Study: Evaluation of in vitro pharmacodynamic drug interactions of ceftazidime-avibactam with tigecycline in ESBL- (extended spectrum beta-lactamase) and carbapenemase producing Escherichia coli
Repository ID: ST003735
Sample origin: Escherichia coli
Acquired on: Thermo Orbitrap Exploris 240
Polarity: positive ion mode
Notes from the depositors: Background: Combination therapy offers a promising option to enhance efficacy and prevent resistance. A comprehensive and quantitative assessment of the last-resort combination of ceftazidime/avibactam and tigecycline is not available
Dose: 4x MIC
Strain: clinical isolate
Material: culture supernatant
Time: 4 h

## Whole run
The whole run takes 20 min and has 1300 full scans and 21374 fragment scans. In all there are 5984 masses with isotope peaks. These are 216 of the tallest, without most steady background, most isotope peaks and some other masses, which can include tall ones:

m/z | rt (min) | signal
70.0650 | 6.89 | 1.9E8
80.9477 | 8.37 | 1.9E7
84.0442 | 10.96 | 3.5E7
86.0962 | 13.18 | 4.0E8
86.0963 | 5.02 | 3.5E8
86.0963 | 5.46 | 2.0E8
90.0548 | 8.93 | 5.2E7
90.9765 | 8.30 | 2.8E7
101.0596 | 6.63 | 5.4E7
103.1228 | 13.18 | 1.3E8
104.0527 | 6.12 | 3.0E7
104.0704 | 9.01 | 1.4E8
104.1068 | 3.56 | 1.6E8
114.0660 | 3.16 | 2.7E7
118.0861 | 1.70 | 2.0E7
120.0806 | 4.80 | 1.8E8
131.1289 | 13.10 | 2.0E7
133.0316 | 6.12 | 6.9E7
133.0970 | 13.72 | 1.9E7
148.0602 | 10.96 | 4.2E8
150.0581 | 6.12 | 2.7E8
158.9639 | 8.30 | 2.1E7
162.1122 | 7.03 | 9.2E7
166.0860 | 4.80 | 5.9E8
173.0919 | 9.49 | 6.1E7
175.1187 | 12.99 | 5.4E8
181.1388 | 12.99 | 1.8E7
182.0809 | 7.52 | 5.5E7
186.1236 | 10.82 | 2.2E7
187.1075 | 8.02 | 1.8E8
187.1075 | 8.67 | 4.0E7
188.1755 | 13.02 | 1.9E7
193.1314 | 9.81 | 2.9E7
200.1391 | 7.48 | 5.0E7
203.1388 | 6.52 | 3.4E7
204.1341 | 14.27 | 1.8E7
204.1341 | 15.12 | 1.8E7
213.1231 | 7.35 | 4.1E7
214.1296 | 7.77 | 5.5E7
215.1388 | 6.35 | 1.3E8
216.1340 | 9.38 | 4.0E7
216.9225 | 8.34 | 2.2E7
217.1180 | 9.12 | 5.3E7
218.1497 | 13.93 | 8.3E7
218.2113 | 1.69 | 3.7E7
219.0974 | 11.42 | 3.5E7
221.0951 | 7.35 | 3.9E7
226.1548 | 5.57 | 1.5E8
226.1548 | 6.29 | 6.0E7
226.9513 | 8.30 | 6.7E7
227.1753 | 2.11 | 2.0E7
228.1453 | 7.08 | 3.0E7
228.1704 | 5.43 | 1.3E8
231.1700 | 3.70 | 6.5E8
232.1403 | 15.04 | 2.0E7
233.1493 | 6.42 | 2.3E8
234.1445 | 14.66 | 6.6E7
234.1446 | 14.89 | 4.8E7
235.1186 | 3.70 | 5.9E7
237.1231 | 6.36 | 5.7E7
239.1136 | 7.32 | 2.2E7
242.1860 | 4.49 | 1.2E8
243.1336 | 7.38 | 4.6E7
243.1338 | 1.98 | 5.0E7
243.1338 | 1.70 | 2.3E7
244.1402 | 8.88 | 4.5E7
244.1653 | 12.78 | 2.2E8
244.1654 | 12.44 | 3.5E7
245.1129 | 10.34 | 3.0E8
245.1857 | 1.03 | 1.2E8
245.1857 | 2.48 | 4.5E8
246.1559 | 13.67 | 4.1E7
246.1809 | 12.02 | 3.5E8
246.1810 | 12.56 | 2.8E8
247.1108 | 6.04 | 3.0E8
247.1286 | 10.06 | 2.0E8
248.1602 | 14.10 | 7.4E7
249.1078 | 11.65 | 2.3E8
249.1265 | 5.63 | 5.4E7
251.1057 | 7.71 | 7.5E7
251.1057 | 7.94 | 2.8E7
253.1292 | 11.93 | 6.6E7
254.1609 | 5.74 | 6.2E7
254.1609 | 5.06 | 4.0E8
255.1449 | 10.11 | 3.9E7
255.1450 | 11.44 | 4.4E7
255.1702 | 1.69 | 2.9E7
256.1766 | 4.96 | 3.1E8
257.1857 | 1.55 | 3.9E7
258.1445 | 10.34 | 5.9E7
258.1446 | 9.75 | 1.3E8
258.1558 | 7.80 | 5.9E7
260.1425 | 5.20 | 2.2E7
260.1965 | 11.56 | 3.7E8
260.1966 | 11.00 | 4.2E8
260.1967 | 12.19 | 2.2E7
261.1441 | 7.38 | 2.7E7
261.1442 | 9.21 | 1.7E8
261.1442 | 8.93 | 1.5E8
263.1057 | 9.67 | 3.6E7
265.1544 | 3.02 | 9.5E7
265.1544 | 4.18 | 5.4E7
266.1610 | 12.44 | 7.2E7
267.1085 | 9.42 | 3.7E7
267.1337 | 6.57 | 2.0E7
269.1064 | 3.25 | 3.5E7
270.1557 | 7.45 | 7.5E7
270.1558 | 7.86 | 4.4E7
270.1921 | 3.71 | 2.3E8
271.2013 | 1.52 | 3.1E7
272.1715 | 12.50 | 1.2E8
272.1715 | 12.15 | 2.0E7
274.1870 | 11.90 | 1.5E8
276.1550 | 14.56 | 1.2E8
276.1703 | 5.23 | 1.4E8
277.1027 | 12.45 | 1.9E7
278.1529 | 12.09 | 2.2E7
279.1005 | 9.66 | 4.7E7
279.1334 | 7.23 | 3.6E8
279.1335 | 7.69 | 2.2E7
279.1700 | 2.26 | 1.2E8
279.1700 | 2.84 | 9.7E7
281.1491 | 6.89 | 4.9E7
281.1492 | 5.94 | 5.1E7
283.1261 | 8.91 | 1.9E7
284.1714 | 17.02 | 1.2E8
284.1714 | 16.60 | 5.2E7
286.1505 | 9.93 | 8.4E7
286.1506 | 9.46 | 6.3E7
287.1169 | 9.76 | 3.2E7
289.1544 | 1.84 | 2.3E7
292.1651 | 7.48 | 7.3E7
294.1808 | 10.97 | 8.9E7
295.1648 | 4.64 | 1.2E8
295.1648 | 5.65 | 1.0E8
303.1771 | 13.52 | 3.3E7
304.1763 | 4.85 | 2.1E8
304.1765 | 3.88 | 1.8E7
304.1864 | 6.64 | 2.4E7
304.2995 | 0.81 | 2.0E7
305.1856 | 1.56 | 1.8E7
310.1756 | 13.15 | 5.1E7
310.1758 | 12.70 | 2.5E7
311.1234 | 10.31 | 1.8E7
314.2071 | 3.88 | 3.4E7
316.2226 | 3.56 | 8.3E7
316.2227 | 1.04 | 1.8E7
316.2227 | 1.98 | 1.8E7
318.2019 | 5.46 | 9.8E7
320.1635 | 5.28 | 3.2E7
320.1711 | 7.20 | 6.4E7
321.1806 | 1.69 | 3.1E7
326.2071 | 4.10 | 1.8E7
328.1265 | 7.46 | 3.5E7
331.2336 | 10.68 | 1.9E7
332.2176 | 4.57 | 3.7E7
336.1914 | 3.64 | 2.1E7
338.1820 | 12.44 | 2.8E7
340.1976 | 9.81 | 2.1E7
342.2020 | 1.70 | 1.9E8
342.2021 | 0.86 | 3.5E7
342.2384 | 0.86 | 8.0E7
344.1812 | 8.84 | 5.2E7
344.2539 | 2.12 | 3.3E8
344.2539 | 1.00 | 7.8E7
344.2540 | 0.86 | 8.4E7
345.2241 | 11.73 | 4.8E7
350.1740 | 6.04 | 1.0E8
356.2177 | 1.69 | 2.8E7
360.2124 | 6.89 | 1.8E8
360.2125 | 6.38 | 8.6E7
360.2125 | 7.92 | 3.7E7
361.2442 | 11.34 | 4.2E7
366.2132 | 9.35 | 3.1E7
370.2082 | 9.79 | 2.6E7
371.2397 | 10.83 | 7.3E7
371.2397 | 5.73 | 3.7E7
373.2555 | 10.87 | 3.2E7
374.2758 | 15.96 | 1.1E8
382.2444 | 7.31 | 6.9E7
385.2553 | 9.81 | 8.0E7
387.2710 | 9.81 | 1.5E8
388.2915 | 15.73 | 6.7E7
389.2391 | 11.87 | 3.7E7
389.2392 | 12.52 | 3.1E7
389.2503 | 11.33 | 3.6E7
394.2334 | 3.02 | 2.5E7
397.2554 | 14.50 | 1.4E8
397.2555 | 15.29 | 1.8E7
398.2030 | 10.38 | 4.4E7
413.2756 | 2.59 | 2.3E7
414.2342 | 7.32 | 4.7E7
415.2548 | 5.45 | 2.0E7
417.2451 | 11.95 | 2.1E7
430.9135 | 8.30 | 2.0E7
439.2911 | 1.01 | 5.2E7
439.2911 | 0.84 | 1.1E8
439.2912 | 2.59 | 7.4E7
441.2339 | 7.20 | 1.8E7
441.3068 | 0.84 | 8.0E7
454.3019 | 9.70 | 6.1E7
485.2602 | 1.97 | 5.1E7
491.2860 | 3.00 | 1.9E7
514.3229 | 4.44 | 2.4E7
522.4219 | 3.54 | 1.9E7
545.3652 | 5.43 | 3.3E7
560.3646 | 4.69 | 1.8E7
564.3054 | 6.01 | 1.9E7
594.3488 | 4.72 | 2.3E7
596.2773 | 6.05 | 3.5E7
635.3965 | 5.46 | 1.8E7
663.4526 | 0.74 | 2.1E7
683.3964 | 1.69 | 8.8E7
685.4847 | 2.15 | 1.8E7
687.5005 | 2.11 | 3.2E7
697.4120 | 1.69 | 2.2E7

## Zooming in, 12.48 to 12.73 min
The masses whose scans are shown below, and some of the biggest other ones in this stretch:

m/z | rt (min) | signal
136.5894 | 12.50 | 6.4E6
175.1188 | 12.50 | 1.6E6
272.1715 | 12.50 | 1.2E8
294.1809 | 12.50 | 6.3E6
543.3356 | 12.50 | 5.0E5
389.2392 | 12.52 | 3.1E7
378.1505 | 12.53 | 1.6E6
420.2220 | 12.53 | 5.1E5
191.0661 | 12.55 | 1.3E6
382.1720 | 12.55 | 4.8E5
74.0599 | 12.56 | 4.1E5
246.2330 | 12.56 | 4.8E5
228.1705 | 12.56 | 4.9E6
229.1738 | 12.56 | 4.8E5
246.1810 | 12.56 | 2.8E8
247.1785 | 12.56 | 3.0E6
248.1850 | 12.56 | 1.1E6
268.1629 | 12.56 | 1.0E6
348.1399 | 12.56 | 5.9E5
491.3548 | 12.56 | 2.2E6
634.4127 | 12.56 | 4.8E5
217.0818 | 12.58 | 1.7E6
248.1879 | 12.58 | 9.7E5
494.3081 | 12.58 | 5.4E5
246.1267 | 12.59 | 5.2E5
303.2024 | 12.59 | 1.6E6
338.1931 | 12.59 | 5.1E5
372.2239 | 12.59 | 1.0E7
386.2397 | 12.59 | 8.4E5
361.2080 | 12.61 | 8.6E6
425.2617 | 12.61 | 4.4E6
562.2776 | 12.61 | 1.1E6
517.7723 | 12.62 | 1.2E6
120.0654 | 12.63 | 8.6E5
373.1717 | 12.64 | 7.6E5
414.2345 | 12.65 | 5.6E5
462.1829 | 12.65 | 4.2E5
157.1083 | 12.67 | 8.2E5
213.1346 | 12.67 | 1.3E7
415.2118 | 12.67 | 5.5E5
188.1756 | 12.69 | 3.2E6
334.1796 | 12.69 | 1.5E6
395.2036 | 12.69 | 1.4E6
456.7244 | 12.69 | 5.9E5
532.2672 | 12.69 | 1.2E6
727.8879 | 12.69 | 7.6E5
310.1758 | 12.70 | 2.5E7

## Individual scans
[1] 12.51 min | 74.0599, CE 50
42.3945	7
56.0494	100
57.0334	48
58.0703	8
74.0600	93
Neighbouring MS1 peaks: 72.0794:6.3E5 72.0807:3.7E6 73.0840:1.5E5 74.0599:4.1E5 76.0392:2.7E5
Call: Ion C3H8NO+, likely [M+H]+ of C3H7NO; structure open.
Peak assignments:
- 74.0600 C3H8NO+ precursor
- 57.0334 C3H5O+ loss of NH3
- 56.0494 C3H6N+ loss of H2O
Ranked candidates for C3H7NO [M+H]+:
- 2-aminoprop-2-en-1-ol, C=C(N)CO: 0.28
- Propanamide, CCC(N)=O: 0.13
- Aminoacetone, CC(=O)CN: 0.09
- N-Methylacetamide, CNC(C)=O: 0.08
- not listed: 0.42

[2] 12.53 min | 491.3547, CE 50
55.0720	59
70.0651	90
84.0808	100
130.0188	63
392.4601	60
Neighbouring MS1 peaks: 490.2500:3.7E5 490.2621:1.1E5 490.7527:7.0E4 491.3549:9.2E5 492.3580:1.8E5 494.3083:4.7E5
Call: Ion C22H47N6O6+, likely [2M+H]+ of C11H23N3O3; structure open. Likely class: Carboxylic acids and derivatives. This ion alone may not settle the call.
Peak assignments:
- 84.0808 C5H10N+
- 70.0651 C4H8N+

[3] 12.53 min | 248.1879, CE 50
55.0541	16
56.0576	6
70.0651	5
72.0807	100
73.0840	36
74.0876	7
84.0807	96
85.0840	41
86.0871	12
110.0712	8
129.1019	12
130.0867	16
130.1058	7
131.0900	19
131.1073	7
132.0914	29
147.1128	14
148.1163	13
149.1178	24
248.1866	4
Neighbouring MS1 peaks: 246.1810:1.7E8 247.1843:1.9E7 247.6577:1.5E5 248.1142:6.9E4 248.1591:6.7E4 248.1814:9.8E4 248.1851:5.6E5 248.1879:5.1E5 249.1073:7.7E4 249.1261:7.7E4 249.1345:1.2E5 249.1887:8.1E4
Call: Ion C11H24N3O3+, likely [M+H]+ of C11H23N3O3; structure open. What was isolated is the M+2 isotope of that ion. The spectrum may be mixed.

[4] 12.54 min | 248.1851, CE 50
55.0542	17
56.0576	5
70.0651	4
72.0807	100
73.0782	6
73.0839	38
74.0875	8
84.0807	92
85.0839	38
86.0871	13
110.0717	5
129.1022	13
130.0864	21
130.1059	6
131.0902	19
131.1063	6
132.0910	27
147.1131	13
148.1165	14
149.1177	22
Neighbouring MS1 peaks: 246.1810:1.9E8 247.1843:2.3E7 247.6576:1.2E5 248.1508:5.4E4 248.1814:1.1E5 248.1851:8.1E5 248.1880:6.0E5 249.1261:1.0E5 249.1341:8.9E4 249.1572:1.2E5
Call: By mass alone: 131.1063 C7H15O2+, 130.0864 C6H12NO2+, 84.0807 C5H10N+, 72.0807 C4H10N+, 55.0542 C4H7+. Possible markers: 84.0807 (lysine or pipecolate immonium).

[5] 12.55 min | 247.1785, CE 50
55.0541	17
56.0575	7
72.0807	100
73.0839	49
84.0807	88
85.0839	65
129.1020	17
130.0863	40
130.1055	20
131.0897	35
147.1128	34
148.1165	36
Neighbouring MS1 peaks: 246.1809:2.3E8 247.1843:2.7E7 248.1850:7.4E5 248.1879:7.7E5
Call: By mass alone: 130.0863 C6H12NO2+, 129.1020 C6H13N2O+, 84.0807 C5H10N+, 72.0807 C4H10N+, 55.0541 C4H7+. Possible markers: 84.0807 (lysine or pipecolate immonium). The spectrum may be mixed.

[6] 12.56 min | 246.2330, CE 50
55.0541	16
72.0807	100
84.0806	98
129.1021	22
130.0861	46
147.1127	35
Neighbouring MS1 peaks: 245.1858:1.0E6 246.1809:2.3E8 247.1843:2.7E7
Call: Unknown. The spectrum may be mixed.

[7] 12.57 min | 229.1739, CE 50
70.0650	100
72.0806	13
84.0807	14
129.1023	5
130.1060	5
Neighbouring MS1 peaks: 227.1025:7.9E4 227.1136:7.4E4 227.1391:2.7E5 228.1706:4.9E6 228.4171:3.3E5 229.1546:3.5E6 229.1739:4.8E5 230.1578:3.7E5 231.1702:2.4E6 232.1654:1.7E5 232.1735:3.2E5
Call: Ion C11H22N3O2+, likely [M+H]+ of C11H21N3O2; structure open. What was isolated is the M+1 isotope of that ion. The spectrum may be mixed.

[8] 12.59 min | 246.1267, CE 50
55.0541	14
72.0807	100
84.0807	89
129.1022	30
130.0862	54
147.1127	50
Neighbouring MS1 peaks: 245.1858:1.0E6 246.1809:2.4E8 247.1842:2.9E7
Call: Ranked ion formulas (unconfirmed): C10H20N3O2S+ 0.83. The first would be C10H19N3O2S as [M+H]+. If C10H20N3O2S+: fragment formulas: 147.1127 C6H15N2O2+, 130.0862 C6H12NO2+, 129.1022 C6H13N2O+, 84.0807 C5H10N+, 72.0807 C4H10N+, 55.0541 C4H7+. The spectrum may be mixed.

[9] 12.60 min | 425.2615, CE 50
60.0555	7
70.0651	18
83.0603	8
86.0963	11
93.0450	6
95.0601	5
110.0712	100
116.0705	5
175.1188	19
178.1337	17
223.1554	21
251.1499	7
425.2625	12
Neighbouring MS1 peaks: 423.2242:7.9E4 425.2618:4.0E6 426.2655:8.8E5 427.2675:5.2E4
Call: [M+H]+ of C18H32N8O4; a weak lead is CC(C)CC(NC(=O)C(N)Cc1cnc[nH]1)C(=O)NC(CCCN=C(N)N)C(=O)O or something close to it. Likely class: Polypeptides.
Peak assignments:
- 425.2625 C18H33N8O4+ precursor
- 251.1499 C12H19N4O2+
- 223.1554 C11H19N4O+
- 178.1337 C10H16N3+
- 175.1188 C6H15N4O2+
- 116.0705 C5H10NO2+
- 110.0712 C5H8N3+
- 95.0601 C5H7N2+
- 93.0450 C5H5N2+
- 86.0963 C5H12N+
- 83.0603 C4H7N2+
- 70.0651 C4H8N+
Ranked candidates for C18H32N8O4 [M+H]+:
- CC(C)CC(NC(=O)C(N)Cc1cnc[nH]1)C(=O)NC(CCCN=C(N)N)C(=O)O: 0.17
- histidylisoleucylarginine, CCC(C)C(NC(=O)C(N)Cc1cnc[nH]1)C(=O)NC(CCCN=C(N)N)C(=O)O: 0.11
- not listed: 0.72

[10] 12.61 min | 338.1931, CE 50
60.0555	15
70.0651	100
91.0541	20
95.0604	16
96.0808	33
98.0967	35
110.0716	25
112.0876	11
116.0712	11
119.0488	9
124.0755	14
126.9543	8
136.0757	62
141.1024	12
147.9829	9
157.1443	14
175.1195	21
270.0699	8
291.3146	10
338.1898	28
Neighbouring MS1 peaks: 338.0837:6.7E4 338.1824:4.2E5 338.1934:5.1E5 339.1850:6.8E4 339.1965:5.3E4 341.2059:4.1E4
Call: Ranked ion formulas (unconfirmed): C14H24N7O3+ 0.27. By mass alone: 157.1443 C7H17N4+, 141.1024 C7H13N2O+, 136.0757 C8H10NO+, 124.0755 C7H10NO+, 119.0488 C8H7O+, 110.0716 C5H8N3+, 98.0967 C6H12N+, 96.0808 C6H10N+, 95.0604 C5H7N2+, 91.0541 C7H7+, 70.0651 C4H8N+. Possible markers: 136.0757 (tyrosine immonium), 110.0716 (histidine immonium), 91.0541 (benzyl or tropylium).

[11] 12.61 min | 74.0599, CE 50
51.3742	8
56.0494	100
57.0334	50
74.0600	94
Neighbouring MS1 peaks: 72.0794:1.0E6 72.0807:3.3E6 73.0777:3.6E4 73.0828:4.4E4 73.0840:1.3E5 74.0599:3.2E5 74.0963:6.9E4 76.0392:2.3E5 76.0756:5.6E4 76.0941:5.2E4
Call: Ion C3H8NO+, likely [M+H]+ of C3H7NO; structure open.
Peak assignments:
- 74.0600 C3H8NO+ precursor
- 57.0334 C3H5O+ loss of NH3
- 56.0494 C3H6N+ loss of H2O
Ranked candidates for C3H7NO [M+H]+:
- Aminoacetone, CC(=O)CN: 0.39
- Propanamide, CCC(N)=O: 0.09
- 2-aminoprop-2-en-1-ol, C=C(N)CO: 0.03
- not listed: 0.49

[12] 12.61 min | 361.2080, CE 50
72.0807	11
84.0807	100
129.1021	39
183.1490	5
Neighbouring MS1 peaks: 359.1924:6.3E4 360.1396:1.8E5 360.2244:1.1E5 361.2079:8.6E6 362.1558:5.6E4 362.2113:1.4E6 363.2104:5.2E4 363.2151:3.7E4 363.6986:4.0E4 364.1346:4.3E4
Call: [M+H]+ of C15H28N4O6; a weak lead is Lys-Val-Asp, CC(C)C(NC(=O)C(N)CCCCN)C(=O)NC(CC(=O)O)C(=O)O or something close to it.
Peak assignments:
- 183.1490 C10H19N2O+
- 129.1021 C6H13N2O+
- 84.0807 C5H10N+
- 72.0807 C4H10N+
Ranked candidates for C15H28N4O6 [M+H]+:
- Lys-Val-Asp, CC(C)C(NC(=O)C(N)CCCCN)C(=O)NC(CC(=O)O)C(=O)O: 0.46
- not listed: 0.54

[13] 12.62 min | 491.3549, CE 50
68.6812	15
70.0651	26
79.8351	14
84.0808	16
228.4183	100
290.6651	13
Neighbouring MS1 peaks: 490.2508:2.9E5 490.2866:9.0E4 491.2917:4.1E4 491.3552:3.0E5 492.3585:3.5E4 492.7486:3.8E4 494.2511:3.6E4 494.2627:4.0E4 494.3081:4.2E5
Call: Best ion formula, uncertain: C22H47N6O6+. This ion alone may not settle the call. Much of the strong signal is not assigned to this ion.

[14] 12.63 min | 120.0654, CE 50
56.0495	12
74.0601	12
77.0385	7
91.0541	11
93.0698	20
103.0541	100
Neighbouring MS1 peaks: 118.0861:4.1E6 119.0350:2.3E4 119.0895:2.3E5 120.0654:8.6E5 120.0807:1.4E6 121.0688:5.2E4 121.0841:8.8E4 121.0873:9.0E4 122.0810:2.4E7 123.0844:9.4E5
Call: Ion formula C4H10NO3+; adduct and structure open. The spectrum may be mixed.

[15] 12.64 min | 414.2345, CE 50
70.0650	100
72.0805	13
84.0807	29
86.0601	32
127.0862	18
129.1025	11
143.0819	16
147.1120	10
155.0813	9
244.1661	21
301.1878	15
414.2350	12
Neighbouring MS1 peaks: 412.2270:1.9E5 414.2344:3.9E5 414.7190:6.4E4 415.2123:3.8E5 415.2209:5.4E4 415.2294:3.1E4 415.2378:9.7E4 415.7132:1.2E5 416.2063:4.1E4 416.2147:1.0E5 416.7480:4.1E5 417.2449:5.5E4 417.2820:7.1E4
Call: [M+H]+ of C18H31N5O6; a weak lead is NCCCCC(NC(=O)C1CCCN1C(=O)CNC(=O)C1CC(O)CN1)C(=O)O or something close to it. Likely class: Polypeptides.
Peak assignments:
- 414.2350 C18H32N5O6+ precursor
- 244.1661 C11H22N3O3+
- 155.0813 C7H11N2O2+
- 147.1120 C6H15N2O2+
- 143.0819 C6H11N2O2+
- 129.1025 C6H13N2O+
- 127.0862 C6H11N2O+
- 86.0601 C4H8NO+
- 84.0807 C5H10N+
- 72.0805 C4H10N+
- 70.0650 C4H8N+

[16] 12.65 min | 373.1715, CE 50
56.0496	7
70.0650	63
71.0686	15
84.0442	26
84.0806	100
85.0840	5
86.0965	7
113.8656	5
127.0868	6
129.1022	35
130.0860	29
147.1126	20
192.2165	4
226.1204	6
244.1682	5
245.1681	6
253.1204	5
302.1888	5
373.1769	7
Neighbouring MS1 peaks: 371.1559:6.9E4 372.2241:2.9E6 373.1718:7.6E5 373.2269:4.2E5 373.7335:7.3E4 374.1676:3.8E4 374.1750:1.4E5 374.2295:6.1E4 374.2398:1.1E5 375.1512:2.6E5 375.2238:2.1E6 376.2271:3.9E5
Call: Ion C15H25N4O7+, likely [M+H]+ of C15H24N4O7; structure open.
Peak assignments:
- 147.1126 C6H15N2O2+
- 130.0860 C6H12NO2+
- 129.1022 C6H13N2O+
- 127.0868 C6H11N2O+
- 86.0965 C5H12N+
- 84.0806 C5H10N+
- 84.0442 C4H6NO+
- 70.0650 C4H8N+
- 56.0496 C3H6N+
Ranked candidates for C15H24N4O7 [M+H]+:
- PyroGlu-Asp-Lys, NCCCCC(NC(=O)C(CC(=O)O)NC(=O)C1CCC(=O)N1)C(=O)O: 0.17
- not listed: 0.83

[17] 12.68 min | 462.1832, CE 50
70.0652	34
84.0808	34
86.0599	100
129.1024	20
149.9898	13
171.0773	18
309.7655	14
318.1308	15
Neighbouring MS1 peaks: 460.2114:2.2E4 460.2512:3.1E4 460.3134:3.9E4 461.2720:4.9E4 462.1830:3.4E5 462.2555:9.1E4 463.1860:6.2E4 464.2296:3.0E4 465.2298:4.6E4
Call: Best ion formula, uncertain: C17H28N5O10+.
Peak assignments:
- 318.1308 C14H22O8+•
- 129.1024 C6H13N2O+
- 86.0599 C4H8NO+
- 84.0808 C5H10N+
- 70.0652 C4H8N+

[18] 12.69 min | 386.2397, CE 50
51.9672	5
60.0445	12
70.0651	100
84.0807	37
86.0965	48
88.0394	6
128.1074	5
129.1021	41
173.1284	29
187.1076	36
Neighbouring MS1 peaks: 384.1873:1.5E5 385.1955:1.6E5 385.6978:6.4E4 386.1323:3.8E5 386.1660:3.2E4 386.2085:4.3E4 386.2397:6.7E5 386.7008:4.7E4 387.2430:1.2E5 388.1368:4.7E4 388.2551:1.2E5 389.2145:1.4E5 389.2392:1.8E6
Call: Ion C17H32N5O5+, likely [M+H]+ of C17H31N5O5; structure open. Likely class: Polypeptides.
Peak assignments:
- 187.1076 C8H15N2O3+
- 173.1284 C8H17N2O2+
- 129.1021 C6H13N2O+
- 128.1074 C7H14NO+
- 88.0394 C3H6NO2+
- 86.0965 C5H12N+
- 84.0807 C5H10N+
- 70.0651 C4H8N+
- 60.0445 C2H6NO+
Ranked candidates for C17H31N5O5 [M+H]+:
- CC(N)C(=O)NC(CCCCN)C(=O)N1CCCC1C(=O)NC(C)C(=O)O (in silico): 0.07
- CC(NC(=O)C1CCCN1C(=O)C(C)NC(=O)C(N)CCCCN)C(=O)O (in silico): 0.03
- not listed: 0.90

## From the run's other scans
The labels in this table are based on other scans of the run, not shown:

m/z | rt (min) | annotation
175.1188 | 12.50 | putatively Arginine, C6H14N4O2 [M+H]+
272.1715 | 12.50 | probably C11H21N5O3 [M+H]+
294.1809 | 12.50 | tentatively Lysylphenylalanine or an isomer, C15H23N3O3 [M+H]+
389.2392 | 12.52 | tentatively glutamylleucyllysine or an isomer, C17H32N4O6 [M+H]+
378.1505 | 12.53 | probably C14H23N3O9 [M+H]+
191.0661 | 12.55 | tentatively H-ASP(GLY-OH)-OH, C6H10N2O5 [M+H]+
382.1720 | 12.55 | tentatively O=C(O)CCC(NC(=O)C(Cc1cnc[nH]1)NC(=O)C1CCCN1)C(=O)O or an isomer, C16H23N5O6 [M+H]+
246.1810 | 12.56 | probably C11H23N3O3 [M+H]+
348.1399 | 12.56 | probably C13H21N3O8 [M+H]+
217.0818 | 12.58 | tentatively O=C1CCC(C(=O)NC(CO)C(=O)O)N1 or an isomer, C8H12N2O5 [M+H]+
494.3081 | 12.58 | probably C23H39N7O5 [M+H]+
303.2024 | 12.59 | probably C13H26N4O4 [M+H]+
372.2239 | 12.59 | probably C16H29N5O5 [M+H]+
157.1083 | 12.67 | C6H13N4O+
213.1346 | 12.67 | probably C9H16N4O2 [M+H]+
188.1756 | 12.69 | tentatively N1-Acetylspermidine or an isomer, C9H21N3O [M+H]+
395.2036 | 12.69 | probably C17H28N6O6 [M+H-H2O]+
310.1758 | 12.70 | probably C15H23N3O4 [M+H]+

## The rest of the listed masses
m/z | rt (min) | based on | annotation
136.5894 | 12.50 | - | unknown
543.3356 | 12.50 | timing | probably [2M+H]+ of the molecule that gives 272.1715 (C11H21N5O3)
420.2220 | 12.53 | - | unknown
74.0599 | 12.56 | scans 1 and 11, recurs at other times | probably C3H7NO [M+H]+ (perhaps background, or a peak's tail)
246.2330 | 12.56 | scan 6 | unknown
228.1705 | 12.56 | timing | probably [M+H-H2O]+ of the molecule that gives 246.1810 (C11H23N3O3)
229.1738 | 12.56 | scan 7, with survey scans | probably an isotope peak of 228.1705
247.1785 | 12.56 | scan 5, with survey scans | probably an isotope peak of 246.1810
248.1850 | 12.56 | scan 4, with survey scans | probably an isotope peak of 246.1810
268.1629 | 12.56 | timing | probably [M+Na]+ of the molecule that gives 246.1810 (C11H23N3O3)
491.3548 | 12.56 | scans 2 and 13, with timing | probably [2M+H]+ of the molecule that gives 246.1810 (C11H23N3O3)
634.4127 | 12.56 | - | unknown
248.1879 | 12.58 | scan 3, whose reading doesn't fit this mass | unknown
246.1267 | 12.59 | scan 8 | unknown
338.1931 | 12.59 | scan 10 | unknown
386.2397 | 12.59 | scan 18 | probably C17H31N5O5 [M+H]+
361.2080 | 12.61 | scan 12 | tentatively Lys-Val-Asp or an isomer, C15H28N4O6 [M+H]+
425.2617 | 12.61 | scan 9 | tentatively CC(C)CC(NC(=O)C(N)Cc1cnc[nH]1)C(=O)NC(CCCN=C(N)N)C(=O)O or an isomer, C18H32N8O4 [M+H]+
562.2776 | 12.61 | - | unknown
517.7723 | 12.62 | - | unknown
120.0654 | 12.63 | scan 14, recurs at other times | probably C4H10NO3+ (the spectrum may be mixed) (perhaps background, or a peak's tail)
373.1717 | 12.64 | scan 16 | probably C15H24N4O7 [M+H]+
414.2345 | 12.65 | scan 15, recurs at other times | tentatively NCCCCC(NC(=O)C1CCCN1C(=O)CNC(=O)C1CC(O)CN1)C(=O)O or an isomer, C18H31N5O6 [M+H]+ (perhaps background, or a peak's tail)
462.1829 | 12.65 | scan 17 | tentatively C17H28N5O10+
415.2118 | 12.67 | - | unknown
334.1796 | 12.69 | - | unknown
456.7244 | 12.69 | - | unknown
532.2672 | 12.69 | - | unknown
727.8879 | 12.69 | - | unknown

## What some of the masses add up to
- At 12.50 min, 2 masses probably come from one molecule, C11H21N5O3: 272.1715 [M+H]+ and 543.3356 [2M+H]+.
- At 12.56 min, 4 masses probably come from one molecule, C11H23N3O3: 246.1810 [M+H]+, 268.1629 [M+Na]+, 228.1705 [M+H-H2O]+ and 491.3548 [2M+H]+.